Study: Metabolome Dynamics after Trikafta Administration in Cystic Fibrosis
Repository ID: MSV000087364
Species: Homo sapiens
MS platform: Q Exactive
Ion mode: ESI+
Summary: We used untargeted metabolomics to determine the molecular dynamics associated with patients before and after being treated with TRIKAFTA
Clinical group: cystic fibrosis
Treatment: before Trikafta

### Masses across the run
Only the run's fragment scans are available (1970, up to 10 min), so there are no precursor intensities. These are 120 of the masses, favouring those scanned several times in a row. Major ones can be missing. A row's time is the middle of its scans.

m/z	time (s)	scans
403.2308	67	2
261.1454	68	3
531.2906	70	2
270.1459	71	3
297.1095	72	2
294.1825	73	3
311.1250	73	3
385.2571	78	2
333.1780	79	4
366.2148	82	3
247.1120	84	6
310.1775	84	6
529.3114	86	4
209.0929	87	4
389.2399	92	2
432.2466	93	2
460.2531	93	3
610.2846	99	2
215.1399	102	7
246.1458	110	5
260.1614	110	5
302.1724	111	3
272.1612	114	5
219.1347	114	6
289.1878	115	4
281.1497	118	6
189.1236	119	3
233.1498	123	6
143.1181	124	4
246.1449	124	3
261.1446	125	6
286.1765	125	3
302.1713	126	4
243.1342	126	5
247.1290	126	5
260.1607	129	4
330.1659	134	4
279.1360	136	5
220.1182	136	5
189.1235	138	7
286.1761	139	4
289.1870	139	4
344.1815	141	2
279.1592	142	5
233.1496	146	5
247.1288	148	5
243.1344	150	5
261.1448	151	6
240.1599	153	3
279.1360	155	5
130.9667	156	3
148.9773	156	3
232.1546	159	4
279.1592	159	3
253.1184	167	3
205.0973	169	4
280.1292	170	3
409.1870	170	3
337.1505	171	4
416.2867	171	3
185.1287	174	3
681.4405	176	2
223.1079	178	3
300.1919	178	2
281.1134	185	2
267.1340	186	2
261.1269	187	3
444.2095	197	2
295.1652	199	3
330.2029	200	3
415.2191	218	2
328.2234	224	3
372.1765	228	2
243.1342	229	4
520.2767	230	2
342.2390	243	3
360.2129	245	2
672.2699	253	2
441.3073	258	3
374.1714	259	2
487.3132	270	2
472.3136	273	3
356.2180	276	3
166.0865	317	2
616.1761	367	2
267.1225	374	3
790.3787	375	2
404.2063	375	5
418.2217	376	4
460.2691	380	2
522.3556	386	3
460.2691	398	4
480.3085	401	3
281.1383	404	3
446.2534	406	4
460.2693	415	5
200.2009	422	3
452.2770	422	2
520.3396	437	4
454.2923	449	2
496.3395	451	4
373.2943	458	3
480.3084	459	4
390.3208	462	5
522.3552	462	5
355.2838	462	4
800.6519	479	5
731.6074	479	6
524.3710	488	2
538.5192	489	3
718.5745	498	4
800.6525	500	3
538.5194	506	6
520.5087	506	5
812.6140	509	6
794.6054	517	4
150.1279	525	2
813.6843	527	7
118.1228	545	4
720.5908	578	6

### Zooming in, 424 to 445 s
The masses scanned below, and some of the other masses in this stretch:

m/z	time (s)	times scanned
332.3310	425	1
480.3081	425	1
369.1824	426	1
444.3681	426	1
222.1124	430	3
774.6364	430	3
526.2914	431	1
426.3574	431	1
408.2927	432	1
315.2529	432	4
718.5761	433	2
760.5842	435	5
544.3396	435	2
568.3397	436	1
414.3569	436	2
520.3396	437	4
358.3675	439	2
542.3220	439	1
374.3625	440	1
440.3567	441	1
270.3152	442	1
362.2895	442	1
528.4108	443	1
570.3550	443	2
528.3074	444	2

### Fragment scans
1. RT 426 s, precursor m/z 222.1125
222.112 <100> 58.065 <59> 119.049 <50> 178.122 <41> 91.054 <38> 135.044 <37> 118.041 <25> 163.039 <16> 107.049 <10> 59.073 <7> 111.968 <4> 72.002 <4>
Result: The ion is C12H16NO3+. Estimated probability 1.00.
Assigned peaks:
m/z 58.065 C3H8N+
m/z 91.054 C7H7+
m/z 107.049 C7H7O+
m/z 118.041 C8H6O+•
m/z 119.049 C8H7O+
m/z 135.044 C8H7O2+ loss of C4H9NO
m/z 163.039 C9H7O3+ loss of C3H9N
m/z 178.122 C11H16NO+ loss of CO2
m/z 222.112 C12H16NO3+ (precursor)

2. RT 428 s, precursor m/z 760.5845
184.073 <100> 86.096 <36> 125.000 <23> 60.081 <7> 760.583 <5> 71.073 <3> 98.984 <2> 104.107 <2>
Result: Lipid: PC 34:1 (C42H82NO8P, [M+H]+). Sum composition; the individual chains are not resolved.
Assigned peaks:
m/z 60.081 C3H10N+
m/z 86.096 C5H12N+
m/z 125.000 C2H6O4P+
m/z 184.073 C5H15NO4P+
m/z 760.583 C42H83NO8P+ (precursor)

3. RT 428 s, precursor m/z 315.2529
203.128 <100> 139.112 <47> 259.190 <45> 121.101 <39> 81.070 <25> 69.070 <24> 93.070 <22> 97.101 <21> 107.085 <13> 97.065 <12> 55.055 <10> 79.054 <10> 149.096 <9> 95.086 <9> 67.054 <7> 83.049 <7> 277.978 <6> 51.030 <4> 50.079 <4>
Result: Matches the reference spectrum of Dibutyl sebacate. Formula C18H34O4, ion [M+H]+, structure C(CCCCCCCC(=O)OCCCC)C(=O)OCCCC. Regioisomers cannot be ruled out by MS2.
Assigned peaks:
m/z 55.055 C4H7+
m/z 67.054 C5H7+
m/z 69.070 C5H9+
m/z 79.054 C6H7+
m/z 81.070 C6H9+
m/z 83.049 C5H7O+
m/z 93.070 C7H9+
m/z 95.086 C7H11+
m/z 97.065 C6H9O+
m/z 97.101 C7H13+
m/z 107.085 C8H11+
m/z 121.101 C9H13+
m/z 139.112 C9H15O+
m/z 149.096 C10H13O+
m/z 203.128 C10H19O4+
m/z 259.190 C14H27O4+ loss of C4H8

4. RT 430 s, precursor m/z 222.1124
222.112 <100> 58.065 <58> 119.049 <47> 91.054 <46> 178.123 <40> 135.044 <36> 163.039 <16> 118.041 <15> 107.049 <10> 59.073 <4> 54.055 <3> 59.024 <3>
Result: The ion is C12H16NO3+. Estimated probability 1.00.
Assigned peaks:
m/z 58.065 C3H8N+
m/z 91.054 C7H7+
m/z 107.049 C7H7O+
m/z 118.041 C8H6O+•
m/z 119.049 C8H7O+
m/z 135.044 C8H7O2+ loss of C4H9NO
m/z 163.039 C9H7O3+ loss of C3H9N
m/z 178.123 C11H16NO+ loss of CO2
m/z 222.112 C12H16NO3+ (precursor)

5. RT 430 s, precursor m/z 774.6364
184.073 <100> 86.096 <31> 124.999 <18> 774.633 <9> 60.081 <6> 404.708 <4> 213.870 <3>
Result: Level 3: PC O-36:1 | C44H88NO7P | [M+H]+. Only the total of carbons and double bonds is known.
Assigned peaks:
m/z 60.081 C3H10N+
m/z 86.096 C5H12N+
m/z 124.999 C2H6O4P+
m/z 184.073 C5H15NO4P+
m/z 774.633 C44H89NO7P+ (precursor)

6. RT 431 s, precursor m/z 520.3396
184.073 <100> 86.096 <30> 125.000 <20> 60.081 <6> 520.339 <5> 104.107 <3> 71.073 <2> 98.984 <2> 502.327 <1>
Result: Fragments are those of a lysophosphatidylcholine. Mass fits LPC 18:2, C26H50NO7P, as [M+H]+. Double-bond position and branching are not determined.
Assigned peaks:
m/z 60.081 C3H10N+
m/z 86.096 C5H12N+
m/z 125.000 C2H6O4P+
m/z 184.073 C5H15NO4P+
m/z 520.339 C26H51NO7P+ (precursor)

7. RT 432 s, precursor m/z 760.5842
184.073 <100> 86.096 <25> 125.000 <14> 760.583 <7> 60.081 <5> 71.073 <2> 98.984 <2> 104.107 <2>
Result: phosphatidylcholine; PC 34:1; C42H82NO8P; [M+H]+.
Assigned peaks:
m/z 60.081 C3H10N+
m/z 86.096 C5H12N+
m/z 125.000 C2H6O4P+
m/z 184.073 C5H15NO4P+
m/z 760.583 C42H83NO8P+ (precursor)

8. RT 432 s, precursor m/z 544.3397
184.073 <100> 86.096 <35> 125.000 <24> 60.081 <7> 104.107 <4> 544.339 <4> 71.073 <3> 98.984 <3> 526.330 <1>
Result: Lipid: LPC 20:4 (C28H50NO7P, [M+H]+). Double-bond position and branching are not determined.
Assigned peaks:
m/z 60.081 C3H10N+
m/z 86.096 C5H12N+
m/z 104.107 C5H14NO+
m/z 125.000 C2H6O4P+
m/z 184.073 C5H15NO4P+
m/z 544.339 C28H51NO7P+ (precursor)

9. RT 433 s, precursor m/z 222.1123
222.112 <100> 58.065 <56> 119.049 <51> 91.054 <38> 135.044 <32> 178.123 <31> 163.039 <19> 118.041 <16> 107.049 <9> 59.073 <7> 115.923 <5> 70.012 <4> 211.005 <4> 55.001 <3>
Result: The ion is C12H16NO3+. Estimated probability 1.00.
Assigned peaks:
m/z 58.065 C3H8N+
m/z 91.054 C7H7+
m/z 107.049 C7H7O+
m/z 118.041 C8H6O+•
m/z 119.049 C8H7O+
m/z 135.044 C8H7O2+ loss of C4H9NO
m/z 163.039 C9H7O3+ loss of C3H9N
m/z 178.123 C11H16NO+ loss of CO2
m/z 222.112 C12H16NO3+ (precursor)

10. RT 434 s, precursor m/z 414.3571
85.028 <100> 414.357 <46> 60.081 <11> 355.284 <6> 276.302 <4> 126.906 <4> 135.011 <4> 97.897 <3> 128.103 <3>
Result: CAR 17:0, C24H47NO4, [M+H]+; acylcarnitine by its class-specific fragments. Branching and the place of the chain on the backbone are not determined.
Assigned peaks:
m/z 60.081 C3H10N+
m/z 85.028 C4H5O2+
m/z 355.284 C21H39O4+ loss of C3H9N
m/z 414.357 C24H48NO4+ (precursor)

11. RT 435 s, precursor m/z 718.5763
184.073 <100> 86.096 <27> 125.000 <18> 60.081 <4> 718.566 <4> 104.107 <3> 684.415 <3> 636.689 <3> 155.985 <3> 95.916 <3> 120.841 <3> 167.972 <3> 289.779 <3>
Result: Level 3: PC O-32:1 | C40H80NO7P | [M+H]+. Sum composition; the individual chains are not resolved.
Assigned peaks:
m/z 60.081 C3H10N+
m/z 86.096 C5H12N+
m/z 125.000 C2H6O4P+
m/z 184.073 C5H15NO4P+
m/z 718.566 C40H81NO7P+ (precursor)

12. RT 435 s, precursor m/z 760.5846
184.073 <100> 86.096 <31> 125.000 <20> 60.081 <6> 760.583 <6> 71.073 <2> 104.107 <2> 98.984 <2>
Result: Fragments are those of a phosphatidylcholine. Mass fits PC 34:1, C42H82NO8P, as [M+H]+. Only the total of carbons and double bonds is known.
Assigned peaks:
m/z 60.081 C3H10N+
m/z 86.096 C5H12N+
m/z 125.000 C2H6O4P+
m/z 184.073 C5H15NO4P+
m/z 760.583 C42H83NO8P+ (precursor)

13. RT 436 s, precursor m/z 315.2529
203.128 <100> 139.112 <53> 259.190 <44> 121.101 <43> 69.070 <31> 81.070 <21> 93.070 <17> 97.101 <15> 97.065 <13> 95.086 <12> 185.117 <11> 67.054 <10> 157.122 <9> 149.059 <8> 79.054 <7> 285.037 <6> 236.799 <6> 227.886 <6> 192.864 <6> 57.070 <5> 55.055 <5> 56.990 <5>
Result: C18H34O4, seen as [M+H]+. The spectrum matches Dibutyl sebacate, CCCCOC(=O)CCCCCCCCC(=O)OCCCC (MSI level 2).
Assigned peaks:
m/z 55.055 C4H7+
m/z 57.070 C4H9+
m/z 67.054 C5H7+
m/z 69.070 C5H9+
m/z 79.054 C6H7+
m/z 81.070 C6H9+
m/z 93.070 C7H9+
m/z 95.086 C7H11+
m/z 97.065 C6H9O+
m/z 97.101 C7H13+
m/z 121.101 C9H13+
m/z 139.112 C9H15O+
m/z 157.122 C9H17O2+
m/z 185.117 C10H17O3+
m/z 203.128 C10H19O4+
m/z 259.190 C14H27O4+ loss of C4H8

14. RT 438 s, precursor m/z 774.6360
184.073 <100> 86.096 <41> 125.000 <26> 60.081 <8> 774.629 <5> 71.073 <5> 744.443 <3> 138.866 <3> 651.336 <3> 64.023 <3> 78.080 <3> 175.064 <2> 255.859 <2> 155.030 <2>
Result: [M+H]+ of PC O-36:1, C44H88NO7P (rule-based lipid annotation). Only the total of carbons and double bonds is known.
Assigned peaks:
m/z 60.081 C3H10N+
m/z 86.096 C5H12N+
m/z 125.000 C2H6O4P+
m/z 184.073 C5H15NO4P+
m/z 774.629 C44H89NO7P+ (precursor)

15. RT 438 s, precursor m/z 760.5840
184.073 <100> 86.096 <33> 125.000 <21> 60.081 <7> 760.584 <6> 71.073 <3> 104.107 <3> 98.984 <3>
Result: Level 3: PC 34:1 | C42H82NO8P | [M+H]+. Only the total of carbons and double bonds is known.
Assigned peaks:
m/z 60.081 C3H10N+
m/z 86.096 C5H12N+
m/z 125.000 C2H6O4P+
m/z 184.073 C5H15NO4P+
m/z 760.584 C42H83NO8P+ (precursor)

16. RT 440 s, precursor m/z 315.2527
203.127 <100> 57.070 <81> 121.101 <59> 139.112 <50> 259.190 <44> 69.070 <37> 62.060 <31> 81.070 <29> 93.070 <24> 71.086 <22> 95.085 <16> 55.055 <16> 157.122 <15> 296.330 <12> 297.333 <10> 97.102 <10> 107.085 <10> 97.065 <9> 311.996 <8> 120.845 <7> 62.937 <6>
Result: Likely formula C18H34O4 ([M+H]+, ion C18H35O4+). Estimated probability 0.99.
Structure candidates for C18H34O4 [M+H]+, most likely first:
Dibutyl sebacate, CCCCOC(=O)CCCCCCCCC(=O)OCCCC (0.24)
10-octoxy-10-oxodecanoic acid, CCCCCCCCOC(=O)CCCCCCCCC(=O)O (0.06)
bis(2-methylpropyl) decanedioate, CC(C)COC(=O)CCCCCCCCC(=O)OCC(C)C (0.06)
1-O-butyl 10-O-(2-methylpropyl) decanedioate, CCCCOC(=O)CCCCCCCCC(=O)OCC(C)C (0.03)
something else (0.61)
Assigned peaks:
m/z 55.055 C4H7+
m/z 57.070 C4H9+
m/z 69.070 C5H9+
m/z 71.086 C5H11+
m/z 81.070 C6H9+
m/z 93.070 C7H9+
m/z 95.085 C7H11+
m/z 97.065 C6H9O+
m/z 97.102 C7H13+
m/z 107.085 C8H11+
m/z 121.101 C9H13+
m/z 139.112 C9H15O+
m/z 157.122 C9H17O2+
m/z 203.127 C10H19O4+
m/z 259.190 C14H27O4+ loss of C4H8

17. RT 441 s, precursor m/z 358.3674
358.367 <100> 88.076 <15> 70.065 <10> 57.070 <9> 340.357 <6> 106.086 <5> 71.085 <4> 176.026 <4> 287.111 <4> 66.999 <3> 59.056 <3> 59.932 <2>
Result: The ion is C22H48NO2+. Estimated probability 1.00.
Assigned peaks:
m/z 57.070 C4H9+
m/z 71.085 C5H11+
m/z 340.357 C22H46NO+ loss of H2O
m/z 358.367 C22H48NO2+ (precursor)

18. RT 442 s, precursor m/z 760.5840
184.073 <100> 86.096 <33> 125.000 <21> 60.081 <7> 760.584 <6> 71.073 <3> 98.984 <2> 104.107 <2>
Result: Lipid: PC 34:1 (C42H82NO8P, [M+H]+).
Assigned peaks:
m/z 60.081 C3H10N+
m/z 86.096 C5H12N+
m/z 125.000 C2H6O4P+
m/z 184.073 C5H15NO4P+
m/z 760.584 C42H83NO8P+ (precursor)

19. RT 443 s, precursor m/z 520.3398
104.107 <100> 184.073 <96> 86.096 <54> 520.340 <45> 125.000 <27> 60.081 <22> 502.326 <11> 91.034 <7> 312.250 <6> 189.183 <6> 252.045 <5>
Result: lysophosphatidylcholine; LPC 18:2; C26H50NO7P; [M+H]+.
Assigned peaks:
m/z 60.081 C3H10N+
m/z 86.096 C5H12N+
m/z 104.107 C5H14NO+
m/z 125.000 C2H6O4P+
m/z 184.073 C5H15NO4P+
m/z 520.340 C26H51NO7P+ (precursor)

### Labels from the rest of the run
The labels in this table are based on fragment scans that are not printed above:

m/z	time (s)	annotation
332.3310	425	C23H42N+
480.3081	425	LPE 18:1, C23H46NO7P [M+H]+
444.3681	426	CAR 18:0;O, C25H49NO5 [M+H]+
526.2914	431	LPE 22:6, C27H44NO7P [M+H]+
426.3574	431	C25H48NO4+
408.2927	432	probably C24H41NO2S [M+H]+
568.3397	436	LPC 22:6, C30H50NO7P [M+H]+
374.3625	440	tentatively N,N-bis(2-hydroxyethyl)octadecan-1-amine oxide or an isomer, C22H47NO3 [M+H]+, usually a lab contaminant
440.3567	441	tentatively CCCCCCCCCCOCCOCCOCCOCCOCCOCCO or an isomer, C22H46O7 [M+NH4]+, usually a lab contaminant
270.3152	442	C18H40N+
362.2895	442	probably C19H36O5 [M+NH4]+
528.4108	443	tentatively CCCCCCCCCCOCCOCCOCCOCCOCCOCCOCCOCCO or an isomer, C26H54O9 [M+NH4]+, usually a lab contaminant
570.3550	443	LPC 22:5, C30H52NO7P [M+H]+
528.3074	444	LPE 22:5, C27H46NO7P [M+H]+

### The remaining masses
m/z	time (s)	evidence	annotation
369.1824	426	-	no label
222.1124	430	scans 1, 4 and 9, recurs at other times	C12H16NO3+ (perhaps background, or a peak's tail)
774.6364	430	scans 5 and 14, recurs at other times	PC O-36:1, C44H88NO7P [M+H]+ (perhaps background, or a peak's tail)
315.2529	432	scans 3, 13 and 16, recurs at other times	putatively Dibutyl sebacate, C18H34O4 [M+H]+, usually a lab contaminant (perhaps background, or a peak's tail)
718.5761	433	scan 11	PC O-32:1, C40H80NO7P [M+H]+
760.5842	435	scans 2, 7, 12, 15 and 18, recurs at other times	PC 34:1, C42H82NO8P [M+H]+ (perhaps background, or a peak's tail)
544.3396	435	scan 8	LPC 20:4, C28H50NO7P [M+H]+
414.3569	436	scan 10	CAR 17:0, C24H47NO4 [M+H]+
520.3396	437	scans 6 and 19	LPC 18:2, C26H50NO7P [M+H]+
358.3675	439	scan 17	C22H48NO2+
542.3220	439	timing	probably [M+Na]+ of the molecule that gives 520.3396 (LPC 18:2)

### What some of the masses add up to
- At 437 s, 2 masses probably come from one molecule, LPC 18:2 (C26H50NO7P): 520.3396 [M+H]+ and 542.3220 [M+Na]+.